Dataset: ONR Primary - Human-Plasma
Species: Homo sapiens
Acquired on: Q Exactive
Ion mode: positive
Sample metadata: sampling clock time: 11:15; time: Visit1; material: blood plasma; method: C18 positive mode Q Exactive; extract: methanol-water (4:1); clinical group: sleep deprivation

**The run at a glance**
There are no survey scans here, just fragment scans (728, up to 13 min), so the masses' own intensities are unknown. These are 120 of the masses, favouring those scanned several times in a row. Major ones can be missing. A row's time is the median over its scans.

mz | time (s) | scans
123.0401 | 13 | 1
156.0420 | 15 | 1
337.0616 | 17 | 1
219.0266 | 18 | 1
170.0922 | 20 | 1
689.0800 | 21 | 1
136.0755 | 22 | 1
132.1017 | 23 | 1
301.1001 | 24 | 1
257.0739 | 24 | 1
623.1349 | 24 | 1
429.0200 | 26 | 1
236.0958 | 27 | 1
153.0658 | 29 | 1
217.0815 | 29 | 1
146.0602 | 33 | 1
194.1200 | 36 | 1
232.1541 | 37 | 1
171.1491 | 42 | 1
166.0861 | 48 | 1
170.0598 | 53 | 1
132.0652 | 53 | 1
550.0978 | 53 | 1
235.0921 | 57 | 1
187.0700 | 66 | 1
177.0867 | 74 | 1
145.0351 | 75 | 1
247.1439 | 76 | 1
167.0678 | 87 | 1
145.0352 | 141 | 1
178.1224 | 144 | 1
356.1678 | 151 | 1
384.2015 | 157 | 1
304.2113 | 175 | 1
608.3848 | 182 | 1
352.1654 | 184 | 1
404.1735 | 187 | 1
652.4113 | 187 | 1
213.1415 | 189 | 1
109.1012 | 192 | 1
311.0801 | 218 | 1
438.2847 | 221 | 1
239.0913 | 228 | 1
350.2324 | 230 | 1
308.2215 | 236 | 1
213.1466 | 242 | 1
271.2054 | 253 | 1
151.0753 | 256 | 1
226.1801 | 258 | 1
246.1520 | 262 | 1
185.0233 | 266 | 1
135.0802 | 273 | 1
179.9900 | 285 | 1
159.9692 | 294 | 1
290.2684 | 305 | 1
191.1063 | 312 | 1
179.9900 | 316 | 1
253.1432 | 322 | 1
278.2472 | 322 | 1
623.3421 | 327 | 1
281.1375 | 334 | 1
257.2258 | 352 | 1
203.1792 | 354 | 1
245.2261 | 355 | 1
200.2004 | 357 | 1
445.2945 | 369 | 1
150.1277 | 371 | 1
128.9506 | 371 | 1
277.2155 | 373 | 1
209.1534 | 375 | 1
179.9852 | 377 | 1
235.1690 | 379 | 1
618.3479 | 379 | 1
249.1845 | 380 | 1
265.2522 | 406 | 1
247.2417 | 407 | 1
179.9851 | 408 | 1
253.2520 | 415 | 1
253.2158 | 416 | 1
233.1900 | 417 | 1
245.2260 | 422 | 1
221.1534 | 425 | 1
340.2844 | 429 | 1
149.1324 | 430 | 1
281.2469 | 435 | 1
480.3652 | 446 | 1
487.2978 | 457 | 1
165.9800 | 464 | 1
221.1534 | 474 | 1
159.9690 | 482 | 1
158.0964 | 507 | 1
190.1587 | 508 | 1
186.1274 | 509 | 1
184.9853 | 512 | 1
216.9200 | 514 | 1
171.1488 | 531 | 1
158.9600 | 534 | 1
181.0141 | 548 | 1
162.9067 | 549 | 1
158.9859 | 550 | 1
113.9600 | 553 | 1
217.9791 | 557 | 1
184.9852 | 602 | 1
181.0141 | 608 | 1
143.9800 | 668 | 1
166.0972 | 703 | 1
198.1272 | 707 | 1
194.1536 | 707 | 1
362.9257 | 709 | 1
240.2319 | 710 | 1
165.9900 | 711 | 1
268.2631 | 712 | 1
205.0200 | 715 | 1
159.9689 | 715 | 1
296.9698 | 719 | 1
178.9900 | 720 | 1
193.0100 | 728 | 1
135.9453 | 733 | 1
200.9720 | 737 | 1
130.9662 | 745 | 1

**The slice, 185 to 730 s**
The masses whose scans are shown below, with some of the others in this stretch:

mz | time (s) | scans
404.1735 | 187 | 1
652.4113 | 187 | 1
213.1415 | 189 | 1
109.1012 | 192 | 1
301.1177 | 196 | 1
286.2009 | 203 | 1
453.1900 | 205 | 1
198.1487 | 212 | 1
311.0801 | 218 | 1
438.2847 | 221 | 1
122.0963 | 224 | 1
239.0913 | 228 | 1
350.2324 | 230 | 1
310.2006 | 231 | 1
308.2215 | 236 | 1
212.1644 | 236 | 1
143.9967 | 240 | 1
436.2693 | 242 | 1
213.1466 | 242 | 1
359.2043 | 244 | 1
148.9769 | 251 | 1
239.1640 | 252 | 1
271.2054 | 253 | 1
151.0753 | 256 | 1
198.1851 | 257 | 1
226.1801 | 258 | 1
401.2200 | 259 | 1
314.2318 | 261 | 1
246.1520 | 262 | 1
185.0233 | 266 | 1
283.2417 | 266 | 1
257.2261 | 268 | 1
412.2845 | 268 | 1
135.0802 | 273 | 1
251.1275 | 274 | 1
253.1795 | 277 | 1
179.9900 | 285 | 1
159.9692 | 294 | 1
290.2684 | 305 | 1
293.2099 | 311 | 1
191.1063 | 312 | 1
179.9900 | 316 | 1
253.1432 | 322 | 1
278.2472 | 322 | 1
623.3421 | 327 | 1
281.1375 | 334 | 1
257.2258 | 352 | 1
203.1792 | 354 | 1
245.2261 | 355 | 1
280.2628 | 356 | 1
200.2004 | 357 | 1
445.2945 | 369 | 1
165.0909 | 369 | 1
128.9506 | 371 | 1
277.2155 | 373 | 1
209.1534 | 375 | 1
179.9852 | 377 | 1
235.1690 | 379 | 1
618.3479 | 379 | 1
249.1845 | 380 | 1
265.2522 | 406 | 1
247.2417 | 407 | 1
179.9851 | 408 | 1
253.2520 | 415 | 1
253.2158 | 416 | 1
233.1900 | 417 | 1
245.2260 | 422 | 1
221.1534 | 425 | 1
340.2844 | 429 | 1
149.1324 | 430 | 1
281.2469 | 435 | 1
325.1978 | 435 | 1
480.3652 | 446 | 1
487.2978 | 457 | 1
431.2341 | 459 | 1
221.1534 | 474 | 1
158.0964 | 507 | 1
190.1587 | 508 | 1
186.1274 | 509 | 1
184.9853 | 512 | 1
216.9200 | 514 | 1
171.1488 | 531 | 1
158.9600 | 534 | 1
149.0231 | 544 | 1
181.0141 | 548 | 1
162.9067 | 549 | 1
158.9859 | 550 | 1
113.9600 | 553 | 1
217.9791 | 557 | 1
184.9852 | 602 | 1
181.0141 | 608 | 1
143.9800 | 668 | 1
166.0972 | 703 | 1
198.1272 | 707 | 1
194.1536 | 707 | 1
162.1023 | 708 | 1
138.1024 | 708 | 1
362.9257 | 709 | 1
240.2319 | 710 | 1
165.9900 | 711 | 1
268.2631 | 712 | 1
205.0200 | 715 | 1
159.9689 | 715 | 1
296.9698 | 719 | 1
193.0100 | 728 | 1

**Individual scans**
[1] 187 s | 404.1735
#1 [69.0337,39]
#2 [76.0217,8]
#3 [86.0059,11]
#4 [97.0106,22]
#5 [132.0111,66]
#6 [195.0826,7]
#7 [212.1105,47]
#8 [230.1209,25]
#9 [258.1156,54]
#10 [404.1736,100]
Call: Ranked ion formulas (unconfirmed): C18H30NO7S+ 0.57. If C18H30NO7S+: assigned ions: 258.1156 C12H20NO3S+, 230.1209 C11H20NO2S+, 212.1105 C11H18NOS+, 97.0106 C5H5S+, 69.0337 C4H5O+. Neutral losses: C6H10O4 to 258.1156.

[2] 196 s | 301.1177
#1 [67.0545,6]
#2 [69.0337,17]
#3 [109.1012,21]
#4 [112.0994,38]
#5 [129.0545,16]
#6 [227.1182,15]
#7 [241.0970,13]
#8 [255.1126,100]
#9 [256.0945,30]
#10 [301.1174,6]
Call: Likely formula C16H16N2O4 ([M+H]+, ion C16H17N2O4+).
Peak formulas, by exact mass: 301.1174 precursor; 255.1126 C15H15N2O2+ loss of CH2O2; 241.0970 C14H13N2O2+ loss of C2H4O2; 227.1182 C14H15N2O+ loss of C2H2O3; 129.0545 C6H9O3+ loss of C10H8N2O; 109.1012 C8H13+ loss of C8H4N2O4; 69.0337 C4H5O+; 67.0545 C5H7+
Structure candidates for C16H16N2O4 [M+H]+, most likely first: CCc1cc(=O)n(C)c2c1C(=O)C1=C(NC(O)C=C1C)C2=O, p=6%; COc1ccc2[nH]c3c(c2c1)CCN1C(=O)CCC31C(=O)O, p=5%; not listed, p=89%

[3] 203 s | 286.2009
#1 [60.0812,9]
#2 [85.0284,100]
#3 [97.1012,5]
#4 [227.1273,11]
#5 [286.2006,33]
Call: The ion is C15H28NO4+.
Peak formulas, by exact mass: 286.2006 precursor; 227.1273 C12H19O4+ loss of C3H9N; 97.1012 C7H13+ loss of C8H15NO4; 85.0284 C4H5O2+; 60.0812 C3H10N+

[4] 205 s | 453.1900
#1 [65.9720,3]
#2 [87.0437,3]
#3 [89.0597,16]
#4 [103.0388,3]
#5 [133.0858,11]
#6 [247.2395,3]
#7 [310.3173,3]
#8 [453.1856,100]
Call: Ranked ion formulas (unconfirmed): C26H29O7+ 0.76. The first would be C26H28O7 as [M+H]+. If C26H29O7+: fragments: 103.0388 C4H7O3+, 87.0437 C4H7O2+.

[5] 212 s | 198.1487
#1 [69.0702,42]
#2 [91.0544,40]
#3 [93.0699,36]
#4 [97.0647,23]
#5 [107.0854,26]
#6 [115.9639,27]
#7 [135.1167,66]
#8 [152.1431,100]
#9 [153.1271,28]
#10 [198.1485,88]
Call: The ion is C11H20NO2+.
Peak formulas, by exact mass: 198.1485 precursor; 153.1271 C10H17O+ loss of CH3NO; 152.1431 C10H18N+ loss of CH2O2; 135.1167 C10H15+ loss of CH5NO2; 107.0854 C8H11+ loss of C3H9NO2; 97.0647 C6H9O+ loss of C5H11NO; 93.0699 C7H9+ loss of C4H11NO2; 91.0544 C7H7+; 69.0702 C5H9+ loss of C6H11NO2
Structure candidates, most likely first: azacyclododecane-2,12-dione, O=C1CCCCCCCCCC(=O)N1 as [M+H]+, p=9%; 11-amino-11-oxoundecanoic acid, NC(=O)CCCCCCCCCC(=O)O as [M+H-H2O]+ (in silico), p=3%; not listed, p=88%

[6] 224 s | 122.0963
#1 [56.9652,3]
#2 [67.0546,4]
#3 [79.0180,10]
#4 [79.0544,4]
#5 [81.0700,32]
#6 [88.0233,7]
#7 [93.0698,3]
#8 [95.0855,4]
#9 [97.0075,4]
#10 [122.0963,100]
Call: The ion is C8H12N+.
Peak formulas, by exact mass: 122.0963 precursor; 95.0855 C7H11+ loss of HCN; 93.0698 C7H9+ loss of CH3N; 81.0700 C6H9+ loss of C2H3N; 79.0544 C6H7+ loss of C2H5N; 67.0546 C5H7+ loss of C3H5N

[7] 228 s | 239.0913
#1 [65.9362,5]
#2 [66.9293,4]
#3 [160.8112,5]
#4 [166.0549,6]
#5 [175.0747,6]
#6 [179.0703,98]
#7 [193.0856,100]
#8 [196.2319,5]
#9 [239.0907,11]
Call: Likely formula C12H14O5 ([M+H]+, ion C12H15O5+).
Peak formulas, by exact mass: 239.0907 precursor; 193.0856 C11H13O3+ loss of CH2O2; 179.0703 C10H11O3+ loss of C2H4O2; 175.0747 C11H11O2+ loss of CH2O2 + H2O
Structure candidates for C12H14O5 [M+H]+, most likely first: 3-(4-methoxyphenyl)pentanedioic acid, COc1ccc(C(CC(=O)O)CC(=O)O)cc1, p=7%; COc1cc(CCC(=O)O)cc2c1OCCO2, p=5%; not listed, p=88%

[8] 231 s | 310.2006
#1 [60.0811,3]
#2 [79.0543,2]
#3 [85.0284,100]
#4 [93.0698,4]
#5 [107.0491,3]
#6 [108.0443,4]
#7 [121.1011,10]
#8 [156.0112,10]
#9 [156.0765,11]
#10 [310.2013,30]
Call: The ion is C17H28NO4+.
Peak formulas, by exact mass: 310.2013 precursor; 121.1011 C9H13+ loss of C8H15NO4; 108.0443 C6H6NO+; 85.0284 C4H5O2+

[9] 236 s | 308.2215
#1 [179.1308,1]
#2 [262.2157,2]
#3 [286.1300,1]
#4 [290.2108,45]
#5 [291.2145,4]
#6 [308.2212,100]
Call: Likely formula C18H29NO3 ([M+H]+, ion C18H30NO3+).
Peak formulas, by exact mass: 308.2212 precursor; 290.2108 C18H28NO2+ loss of H2O; 262.2157 C17H28NO+ loss of CH2O2
Structure candidates for C18H29NO3 [M+H]+, most likely first: 1-hydroxy-12-(5-hydroxy-6-methylpyridin-2-yl)dodecan-6-one, Cc1nc(CCCCCCC(=O)CCCCCO)ccc1O, p=6%; 12-(4-hydroxyanilino)dodecanoic acid, O=C(O)CCCCCCCCCCCNc1ccc(O)cc1, p=4%; O=C(O)CC1(CN2CC3(CCCCC3)CC2=O)CCCCC1, p=3%; not listed, p=87%

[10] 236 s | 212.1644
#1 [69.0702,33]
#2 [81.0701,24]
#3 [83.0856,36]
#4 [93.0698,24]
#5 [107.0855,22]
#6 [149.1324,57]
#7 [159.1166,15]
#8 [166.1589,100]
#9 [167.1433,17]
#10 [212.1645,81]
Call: Level 3: related to the [M+H-H2O]+ ion of Dodecanedioic acid, O=C(O)CCCCCCCCCCC(=O)O, with +HN -O (-0.9840 Da). Ion formula C12H22NO2+. The link is tentative.
Peak formulas, by exact mass: 212.1645 precursor; 167.1433 C11H19O+ loss of CH3NO; 166.1589 C11H20N+ loss of CH2O2; 159.1166 C12H15+ loss of 2 H2O + NH3; 149.1324 C11H17+ loss of CH5NO2; 107.0855 C8H11+ loss of C4H11NO2; 93.0698 C7H9+ loss of C5H13NO2; 83.0856 C6H11+ loss of C6H11NO2; 81.0701 C6H9+ loss of C6H13NO2; 69.0702 C5H9+ loss of C7H13NO2

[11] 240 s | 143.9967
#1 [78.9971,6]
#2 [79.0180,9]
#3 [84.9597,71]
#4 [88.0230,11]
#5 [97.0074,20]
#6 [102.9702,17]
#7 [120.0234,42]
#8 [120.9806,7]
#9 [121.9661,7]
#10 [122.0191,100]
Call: Small ions: 79.0180 C5H3O+.

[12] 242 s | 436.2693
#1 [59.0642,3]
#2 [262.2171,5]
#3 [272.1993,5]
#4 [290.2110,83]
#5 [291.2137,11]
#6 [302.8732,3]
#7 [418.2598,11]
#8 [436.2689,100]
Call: Likely formula C24H37NO6 ([M+H]+, ion C24H38NO6+).
Peak formulas, by exact mass: 436.2689 precursor; 418.2598 C24H36NO5+ loss of H2O; 290.2110 C18H28NO2+ loss of C6H10O4; 262.2171 C17H28NO+ loss of C7H10O5

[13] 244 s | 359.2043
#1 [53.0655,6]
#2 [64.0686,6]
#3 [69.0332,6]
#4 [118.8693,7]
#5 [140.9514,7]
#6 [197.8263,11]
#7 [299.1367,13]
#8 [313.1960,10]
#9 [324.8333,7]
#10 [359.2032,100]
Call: Best ion formula, uncertain: C16H32NaO7+. This ion alone may not settle the call.

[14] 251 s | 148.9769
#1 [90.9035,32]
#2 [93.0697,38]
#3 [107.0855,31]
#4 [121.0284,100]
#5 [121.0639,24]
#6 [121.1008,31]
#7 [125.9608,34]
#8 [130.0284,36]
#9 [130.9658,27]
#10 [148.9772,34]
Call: Neutral losses: H2O to 130.9658.

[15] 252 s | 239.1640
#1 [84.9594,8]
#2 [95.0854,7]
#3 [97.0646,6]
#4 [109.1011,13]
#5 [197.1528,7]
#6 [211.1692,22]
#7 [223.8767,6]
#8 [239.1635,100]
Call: The ion is C14H23O3+.
Peak formulas, by exact mass: 239.1635 precursor; 211.1692 C13H23O2+ loss of CO; 197.1528 C12H21O2+ loss of C2H2O; 109.1011 C8H13+ loss of C6H10O3; 97.0646 C6H9O+ loss of C8H14O2; 95.0854 C7H11+ loss of C7H12O3

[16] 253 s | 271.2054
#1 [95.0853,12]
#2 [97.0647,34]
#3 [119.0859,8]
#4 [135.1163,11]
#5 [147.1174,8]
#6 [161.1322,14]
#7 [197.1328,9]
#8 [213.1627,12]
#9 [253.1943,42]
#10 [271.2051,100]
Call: The ion is C19H27O+.
Peak formulas, by exact mass: 271.2051 precursor; 253.1943 C19H25+ loss of H2O; 197.1328 C15H17+ loss of C4H10O; 161.1322 C12H17+ loss of C7H10O; 147.1174 C11H15+ loss of C8H12O; 135.1163 C10H15+ loss of C9H12O; 119.0859 C9H11+ loss of C10H16O; 97.0647 C6H9O+ loss of C13H18; 95.0853 C7H11+ loss of C12H16O

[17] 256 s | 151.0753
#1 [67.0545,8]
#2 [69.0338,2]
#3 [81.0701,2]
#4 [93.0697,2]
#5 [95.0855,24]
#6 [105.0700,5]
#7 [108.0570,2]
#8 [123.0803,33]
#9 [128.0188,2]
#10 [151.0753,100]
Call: Likely formula C9H10O2 ([M+H]+, ion C9H11O2+).
Peak formulas, by exact mass: 151.0753 precursor; 123.0803 C8H11O+ loss of CO; 105.0700 C8H9+ loss of CH2O2; 95.0855 C7H11+ loss of C2O2; 93.0697 C7H9+ loss of C2H2O2; 81.0701 C6H9+ loss of C3H2O2; 69.0338 C4H5O+ loss of C5H6O; 67.0545 C5H7+ loss of C4H4O2
Structure candidates for C9H10O2 [M+H]+, most likely first: 2-Ethyl-4-(2-furanyl)-2-propenal, CCC(C=O)=Cc1ccco1, p=12%; 2-methyl-3-(3-methylfuran-2-yl)prop-2-enal, CC(C=O)=Cc1occc1C, p=6%; not listed, p=82%

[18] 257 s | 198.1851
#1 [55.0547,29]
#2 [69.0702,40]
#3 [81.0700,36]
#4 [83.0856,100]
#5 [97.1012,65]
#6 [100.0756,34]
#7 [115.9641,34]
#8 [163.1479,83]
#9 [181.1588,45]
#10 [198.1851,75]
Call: The ion is C12H24NO+. Class: Fatty Acyls.
Peak formulas, by exact mass: 198.1851 precursor; 181.1588 C12H21O+ loss of NH3; 163.1479 C12H19+ loss of H2O + NH3; 100.0756 C5H10NO+ loss of C7H14; 97.1012 C7H13+ loss of C5H11NO; 83.0856 C6H11+ loss of C6H13NO; 81.0700 C6H9+ loss of C6H15NO; 69.0702 C5H9+ loss of C7H15NO; 55.0547 C4H7+ loss of C8H17NO
Structure candidates for C12H25NO2 [M+H-H2O]+, most likely first: 3-hydroxydodecanamide, CCCCCCCCCC(O)CC(N)=O, p=7%; CCCCCCC(O)CCCCC(N)=O (in silico), p=3%; not listed, p=90%

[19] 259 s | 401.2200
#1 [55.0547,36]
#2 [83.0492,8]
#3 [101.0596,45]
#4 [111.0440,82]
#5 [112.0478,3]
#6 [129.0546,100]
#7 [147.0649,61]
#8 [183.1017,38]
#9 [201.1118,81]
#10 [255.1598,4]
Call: Possibly a dimer of the ion at 201.1118. Ranked ion formulas (unconfirmed): C17H37O8S+ 0.08. Small ions: 129.0546 C6H9O3+, 111.0440 C6H7O2+, 101.0596 C5H9O2+, 83.0492 C5H7O+, 55.0547 C4H7+.

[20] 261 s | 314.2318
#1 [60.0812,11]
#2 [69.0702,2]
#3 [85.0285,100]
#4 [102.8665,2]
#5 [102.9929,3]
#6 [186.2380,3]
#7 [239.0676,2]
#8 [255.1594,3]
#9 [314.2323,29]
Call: Lipid: CAR 10:1 (C17H31NO4, [M+H]+).
Peak formulas, by exact mass: 314.2323 precursor; 85.0285 C4H5O2+; 60.0812 C3H10N+

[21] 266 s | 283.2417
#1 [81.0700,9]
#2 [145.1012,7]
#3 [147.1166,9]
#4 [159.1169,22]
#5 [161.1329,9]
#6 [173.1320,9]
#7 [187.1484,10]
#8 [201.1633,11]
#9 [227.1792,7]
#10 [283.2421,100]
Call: The ion is C21H31+.
Peak formulas, by exact mass: 283.2421 precursor; 227.1792 C17H23+ loss of C4H8; 201.1633 C15H21+ loss of C6H10; 187.1484 C14H19+ loss of C7H12; 173.1320 C13H17+ loss of C8H14; 161.1329 C12H17+ loss of C9H14; 159.1169 C12H15+ loss of C9H16; 147.1166 C11H15+ loss of C10H16; 145.1012 C11H13+ loss of C10H18; 81.0700 C6H9+

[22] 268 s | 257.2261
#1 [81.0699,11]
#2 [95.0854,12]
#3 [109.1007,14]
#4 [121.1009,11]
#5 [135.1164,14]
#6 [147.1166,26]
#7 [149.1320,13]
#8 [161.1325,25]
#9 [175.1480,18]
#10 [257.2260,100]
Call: The ion is C19H29+.
Peak formulas, by exact mass: 257.2260 precursor; 175.1480 C13H19+ loss of C6H10; 161.1325 C12H17+ loss of C7H12; 149.1320 C11H17+ loss of C8H12; 147.1166 C11H15+ loss of C8H14; 135.1164 C10H15+ loss of C9H14; 121.1009 C9H13+ loss of C10H16; 109.1007 C8H13+ loss of C11H16; 95.0854 C7H11+ loss of C12H18; 81.0699 C6H9+ loss of C13H20

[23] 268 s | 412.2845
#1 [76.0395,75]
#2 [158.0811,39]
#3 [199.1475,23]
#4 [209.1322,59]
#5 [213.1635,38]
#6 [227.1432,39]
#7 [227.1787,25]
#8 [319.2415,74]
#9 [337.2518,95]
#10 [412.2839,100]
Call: The ion is C26H38NO3+. Class: Steroids and steroid derivatives.
Peak formulas, by exact mass: 412.2839 precursor; 337.2518 C24H33O+ loss of C2H5NO2; 319.2415 C24H31+ loss of C2H7NO3; 227.1787 C17H23+ loss of C9H15NO3; 227.1432 C16H19O+ loss of C10H19NO2; 213.1635 C16H21+ loss of C10H17NO3; 209.1322 C16H17+; 199.1475 C15H19+; 158.0811 C7H12NO3+; 76.0395 C2H6NO2+

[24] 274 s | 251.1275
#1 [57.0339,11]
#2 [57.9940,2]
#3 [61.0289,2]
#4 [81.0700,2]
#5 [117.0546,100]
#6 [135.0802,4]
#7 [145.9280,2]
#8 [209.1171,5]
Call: The ion is C14H19O4+.
Peak formulas, by exact mass: 209.1171 C12H17O3+ loss of C2H2O; 117.0546 C5H9O3+ loss of C9H10O; 57.0339 C3H5O+ loss of C11H14O3
Structure candidates for C14H18O4 [M+H]+, most likely first: (2-benzyl-2-methyl-1,3-dioxolan-4-yl)methyl acetate, CC(=O)OCC1COC(C)(Cc2ccccc2)O1, p=10%; [2-(1-phenylethyl)-1,3-dioxolan-4-yl]methyl acetate, CC(=O)OCC1COC(C(C)c2ccccc2)O1, p=7%; not listed, p=83%

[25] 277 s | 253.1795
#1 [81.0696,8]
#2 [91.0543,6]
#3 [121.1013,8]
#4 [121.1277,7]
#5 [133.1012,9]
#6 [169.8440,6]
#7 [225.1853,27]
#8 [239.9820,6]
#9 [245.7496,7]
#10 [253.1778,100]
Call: Ranked ion formulas (unconfirmed): C15H25O3+ 0.51. The first would be C15H24O3 as [M+H]+. If C15H25O3+: fragment formulas: 225.1853 C14H25O2+, 133.1012 C10H13+, 121.1013 C9H13+, 91.0543 C7H7+, 81.0696 C6H9+. Neutral losses: CO to 225.1853.

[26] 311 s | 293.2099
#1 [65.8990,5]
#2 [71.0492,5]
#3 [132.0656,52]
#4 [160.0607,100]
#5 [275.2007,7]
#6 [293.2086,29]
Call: Small ions: 71.0492 C4H7O+.

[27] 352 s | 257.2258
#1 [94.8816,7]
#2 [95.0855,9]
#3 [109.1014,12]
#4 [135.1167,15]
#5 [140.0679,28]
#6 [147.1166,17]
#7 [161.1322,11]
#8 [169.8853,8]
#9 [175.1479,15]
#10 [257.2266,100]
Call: The ion is C19H29+.
Peak formulas, by exact mass: 257.2266 precursor; 175.1479 C13H19+ loss of C6H10; 161.1322 C12H17+ loss of C7H12; 147.1166 C11H15+ loss of C8H14; 135.1167 C10H15+ loss of C9H14; 109.1014 C8H13+ loss of C11H16; 95.0855 C7H11+ loss of C12H18

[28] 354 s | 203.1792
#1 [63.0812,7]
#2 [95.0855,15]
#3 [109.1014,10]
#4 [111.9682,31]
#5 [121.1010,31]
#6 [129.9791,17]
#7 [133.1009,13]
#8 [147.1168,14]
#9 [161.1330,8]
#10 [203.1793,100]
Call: The ion is C15H23+.
Peak formulas, by exact mass: 203.1793 precursor; 161.1330 C12H17+ loss of C3H6; 147.1168 C11H15+ loss of C4H8; 133.1009 C10H13+ loss of C5H10; 121.1010 C9H13+ loss of C6H10; 109.1014 C8H13+ loss of C7H10; 95.0855 C7H11+ loss of C8H12

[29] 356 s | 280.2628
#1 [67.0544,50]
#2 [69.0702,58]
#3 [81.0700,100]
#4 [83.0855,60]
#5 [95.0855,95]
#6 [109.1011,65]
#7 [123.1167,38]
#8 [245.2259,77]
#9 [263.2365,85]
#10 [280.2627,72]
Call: The ion is C18H34NO+. Class: Fatty Acyls.
Peak formulas, by exact mass: 280.2627 precursor; 263.2365 C18H31O+ loss of NH3; 245.2259 C18H29+ loss of H2O + NH3; 123.1167 C9H15+ loss of C9H19NO; 109.1011 C8H13+ loss of C10H21NO; 95.0855 C7H11+ loss of C11H23NO; 83.0855 C6H11+ loss of C12H23NO; 81.0700 C6H9+ loss of C12H25NO; 69.0702 C5H9+; 67.0544 C5H7+

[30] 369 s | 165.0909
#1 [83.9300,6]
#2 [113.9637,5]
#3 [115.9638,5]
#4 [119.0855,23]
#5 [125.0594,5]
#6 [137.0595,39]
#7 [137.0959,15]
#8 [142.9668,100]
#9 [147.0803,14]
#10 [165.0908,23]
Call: Likely formula C10H12O2 ([M+H]+, ion C10H13O2+).

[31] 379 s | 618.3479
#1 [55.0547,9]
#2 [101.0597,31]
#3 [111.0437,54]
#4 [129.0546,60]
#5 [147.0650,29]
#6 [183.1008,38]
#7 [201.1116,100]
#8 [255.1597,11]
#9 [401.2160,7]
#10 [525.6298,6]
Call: [M+NH4]+ of C30H48O12, probably (AA-BD)3 cyclic, O=C1CCCCC(=O)OCCCCOC(=O)CCCCC(=O)OCCCCOC(=O)CCCCC(=O)OCCCCO1.
Peak formulas, by exact mass: 401.2160 C20H33O8+; 255.1597 C14H23O4+; 201.1116 C10H17O4+; 183.1008 C10H15O3+; 147.0650 C6H11O4+; 129.0546 C6H9O3+; 111.0437 C6H7O2+; 101.0597 C5H9O2+; 55.0547 C4H7+
Structure candidates for C30H48O12 [M+NH4]+, most likely first: (AA-BD)3 cyclic, O=C1CCCCC(=O)OCCCCOC(=O)CCCCC(=O)OCCCCOC(=O)CCCCC(=O)OCCCCO1, p=79%; not listed, p=21%

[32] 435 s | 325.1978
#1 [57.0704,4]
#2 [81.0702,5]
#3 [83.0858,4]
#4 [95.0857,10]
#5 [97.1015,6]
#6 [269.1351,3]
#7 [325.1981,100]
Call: Tentatively dibutyl 2-butoxybutanedioate, CCCCOC(=O)CC(OCCCC)C(=O)OCCCC (C16H30O5, [M+Na]+). This ion alone may not settle the call.
Peak formulas, by exact mass: 325.1981 precursor; 269.1351 C12H22NaO5+ loss of C4H8; 97.1015 C7H13+; 95.0857 C7H11+; 83.0858 C6H11+; 81.0702 C6H9+; 57.0704 C4H9+

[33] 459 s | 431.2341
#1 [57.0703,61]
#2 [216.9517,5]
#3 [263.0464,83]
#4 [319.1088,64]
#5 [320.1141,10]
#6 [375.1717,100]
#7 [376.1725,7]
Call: Likely formula C25H35O4P ([M+H]+, ion C25H36O4P+).
Peak formulas, by exact mass: 375.1717 C21H28O4P+ loss of C4H8; 319.1088 C17H20O4P+ loss of C8H16; 263.0464 C13H12O4P+ loss of C12H24; 57.0703 C4H9+

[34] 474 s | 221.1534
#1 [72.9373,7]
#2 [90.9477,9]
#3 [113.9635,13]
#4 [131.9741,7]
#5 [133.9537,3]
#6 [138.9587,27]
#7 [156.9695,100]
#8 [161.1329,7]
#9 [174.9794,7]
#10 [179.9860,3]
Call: The ion is C14H21O2+. A better scan would help confirm this. Some main peaks are unassigned, so the spectrum may be mixed.

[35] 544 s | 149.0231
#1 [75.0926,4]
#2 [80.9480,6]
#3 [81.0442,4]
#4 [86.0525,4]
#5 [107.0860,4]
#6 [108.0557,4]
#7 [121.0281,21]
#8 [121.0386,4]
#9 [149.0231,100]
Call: Best ion formula, uncertain: C8H5O3+.

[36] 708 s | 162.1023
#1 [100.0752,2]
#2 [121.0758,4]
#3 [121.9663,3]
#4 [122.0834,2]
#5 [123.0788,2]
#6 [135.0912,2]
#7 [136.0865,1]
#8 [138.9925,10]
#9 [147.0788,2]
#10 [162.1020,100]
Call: The ion is C9H12N3+.
Peak formulas, by exact mass: 162.1020 precursor; 147.0788 C8H9N3+•; 136.0865 C7H10N3+ loss of C2H2; 135.0912 C8H11N2+ loss of HCN; 123.0788 C6H9N3+•; 122.0834 C7H10N2+•; 121.0758 C7H9N2+ loss of C2H3N

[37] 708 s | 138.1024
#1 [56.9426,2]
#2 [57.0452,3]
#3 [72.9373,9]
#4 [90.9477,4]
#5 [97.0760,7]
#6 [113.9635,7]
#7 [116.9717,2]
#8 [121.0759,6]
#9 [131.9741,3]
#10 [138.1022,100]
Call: The ion is C7H12N3+.

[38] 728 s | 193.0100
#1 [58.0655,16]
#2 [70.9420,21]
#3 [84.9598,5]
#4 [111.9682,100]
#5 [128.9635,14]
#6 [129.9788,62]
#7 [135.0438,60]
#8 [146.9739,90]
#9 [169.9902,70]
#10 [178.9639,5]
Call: Likely inorganic or metal-containing ion.

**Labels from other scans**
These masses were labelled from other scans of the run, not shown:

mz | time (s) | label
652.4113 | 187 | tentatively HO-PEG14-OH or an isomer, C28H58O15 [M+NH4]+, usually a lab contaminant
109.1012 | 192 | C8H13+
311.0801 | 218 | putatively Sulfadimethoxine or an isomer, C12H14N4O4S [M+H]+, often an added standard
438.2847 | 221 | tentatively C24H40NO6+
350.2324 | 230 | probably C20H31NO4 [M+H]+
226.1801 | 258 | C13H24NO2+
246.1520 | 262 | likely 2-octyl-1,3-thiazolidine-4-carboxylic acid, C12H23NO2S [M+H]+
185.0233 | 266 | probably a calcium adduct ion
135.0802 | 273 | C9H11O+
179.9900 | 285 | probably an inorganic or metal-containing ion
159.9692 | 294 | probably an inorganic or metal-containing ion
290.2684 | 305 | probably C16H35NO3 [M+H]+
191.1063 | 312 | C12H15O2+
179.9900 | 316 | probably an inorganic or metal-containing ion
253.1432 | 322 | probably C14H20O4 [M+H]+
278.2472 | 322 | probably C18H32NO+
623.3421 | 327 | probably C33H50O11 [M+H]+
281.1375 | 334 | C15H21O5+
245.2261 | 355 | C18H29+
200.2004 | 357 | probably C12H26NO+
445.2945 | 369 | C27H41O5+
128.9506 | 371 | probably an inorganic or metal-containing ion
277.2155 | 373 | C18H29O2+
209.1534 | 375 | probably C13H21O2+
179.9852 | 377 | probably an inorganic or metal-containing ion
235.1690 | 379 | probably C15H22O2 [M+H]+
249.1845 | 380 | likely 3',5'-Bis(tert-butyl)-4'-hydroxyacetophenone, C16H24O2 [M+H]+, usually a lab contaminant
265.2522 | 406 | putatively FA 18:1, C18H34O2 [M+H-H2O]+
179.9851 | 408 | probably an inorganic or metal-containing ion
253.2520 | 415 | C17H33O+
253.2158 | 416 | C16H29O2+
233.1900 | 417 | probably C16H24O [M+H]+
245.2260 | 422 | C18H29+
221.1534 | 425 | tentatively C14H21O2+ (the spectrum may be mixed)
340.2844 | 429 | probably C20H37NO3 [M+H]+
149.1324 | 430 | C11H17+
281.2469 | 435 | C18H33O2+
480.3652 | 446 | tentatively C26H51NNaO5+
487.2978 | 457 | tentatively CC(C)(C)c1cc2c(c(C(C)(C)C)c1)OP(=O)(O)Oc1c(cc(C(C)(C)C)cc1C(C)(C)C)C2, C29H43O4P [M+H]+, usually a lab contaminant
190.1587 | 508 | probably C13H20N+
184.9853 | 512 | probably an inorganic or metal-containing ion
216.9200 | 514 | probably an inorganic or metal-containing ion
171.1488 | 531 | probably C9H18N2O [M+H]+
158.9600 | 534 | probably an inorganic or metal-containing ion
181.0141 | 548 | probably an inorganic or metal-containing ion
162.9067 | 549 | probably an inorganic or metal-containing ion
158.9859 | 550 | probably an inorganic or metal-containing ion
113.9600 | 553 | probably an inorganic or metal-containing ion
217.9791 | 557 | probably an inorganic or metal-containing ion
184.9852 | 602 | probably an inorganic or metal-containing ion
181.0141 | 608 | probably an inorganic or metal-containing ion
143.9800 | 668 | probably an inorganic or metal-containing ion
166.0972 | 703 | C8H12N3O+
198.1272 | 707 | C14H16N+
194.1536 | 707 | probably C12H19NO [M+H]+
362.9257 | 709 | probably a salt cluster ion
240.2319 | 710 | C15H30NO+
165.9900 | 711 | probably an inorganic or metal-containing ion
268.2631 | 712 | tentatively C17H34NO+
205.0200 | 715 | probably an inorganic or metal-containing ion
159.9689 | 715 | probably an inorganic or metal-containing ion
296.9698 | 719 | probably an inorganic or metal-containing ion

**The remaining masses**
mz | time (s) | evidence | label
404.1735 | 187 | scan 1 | unassigned
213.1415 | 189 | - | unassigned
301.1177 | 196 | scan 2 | probably C16H16N2O4 [M+H]+
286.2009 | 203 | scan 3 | C15H28NO4+
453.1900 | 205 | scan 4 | unassigned
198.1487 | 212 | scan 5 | C11H20NO2+
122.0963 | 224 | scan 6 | C8H12N+
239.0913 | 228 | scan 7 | probably C12H14O5 [M+H]+
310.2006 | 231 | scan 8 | C17H28NO4+
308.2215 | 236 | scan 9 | probably C18H29NO3 [M+H]+
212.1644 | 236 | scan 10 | C12H22NO2+
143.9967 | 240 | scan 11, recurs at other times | unassigned (perhaps background, or a peak's tail)
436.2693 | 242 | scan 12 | probably C24H37NO6 [M+H]+
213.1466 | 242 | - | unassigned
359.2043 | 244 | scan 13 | tentatively C16H32NaO7+
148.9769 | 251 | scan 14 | unassigned
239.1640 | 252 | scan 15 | C14H23O3+
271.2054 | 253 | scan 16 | C19H27O+
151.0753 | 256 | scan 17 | probably C9H10O2 [M+H]+
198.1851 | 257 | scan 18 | C12H24NO+
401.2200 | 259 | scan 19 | unassigned
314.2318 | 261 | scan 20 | CAR 10:1, C17H31NO4 [M+H]+
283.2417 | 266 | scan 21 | C21H31+
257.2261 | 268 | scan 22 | C19H29+
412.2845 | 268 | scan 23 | C26H38NO3+
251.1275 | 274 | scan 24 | C14H19O4+
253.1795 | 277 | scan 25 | unassigned
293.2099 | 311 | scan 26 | unassigned
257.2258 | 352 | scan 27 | C19H29+
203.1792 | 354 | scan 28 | C15H23+
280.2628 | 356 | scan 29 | C18H34NO+
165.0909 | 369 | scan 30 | probably C10H12O2 [M+H]+
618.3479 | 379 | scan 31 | likely (AA-BD)3 cyclic, C30H48O12 [M+NH4]+, usually a lab contaminant
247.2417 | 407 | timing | probably [M+H-2H2O]+ of the molecule that gives 265.2522 (putatively FA 18:1)
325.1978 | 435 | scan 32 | tentatively dibutyl 2-butoxybutanedioate, C16H30O5 [M+Na]+, usually a lab contaminant
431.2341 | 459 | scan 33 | probably C25H35O4P [M+H]+
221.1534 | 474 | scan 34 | probably C14H21O2+ (the spectrum may be mixed)
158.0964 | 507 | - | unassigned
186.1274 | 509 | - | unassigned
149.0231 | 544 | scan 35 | tentatively C8H5O3+
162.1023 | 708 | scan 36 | C9H12N3+
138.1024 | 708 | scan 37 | probably C7H12N3+
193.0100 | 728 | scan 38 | probably an inorganic or metal-containing ion

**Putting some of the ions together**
- At 406 s, 2 masses probably come from one molecule, putatively FA 18:1 (C18H34O2): 265.2522 [M+H-H2O]+ and 247.2417 [M+H-2H2O]+.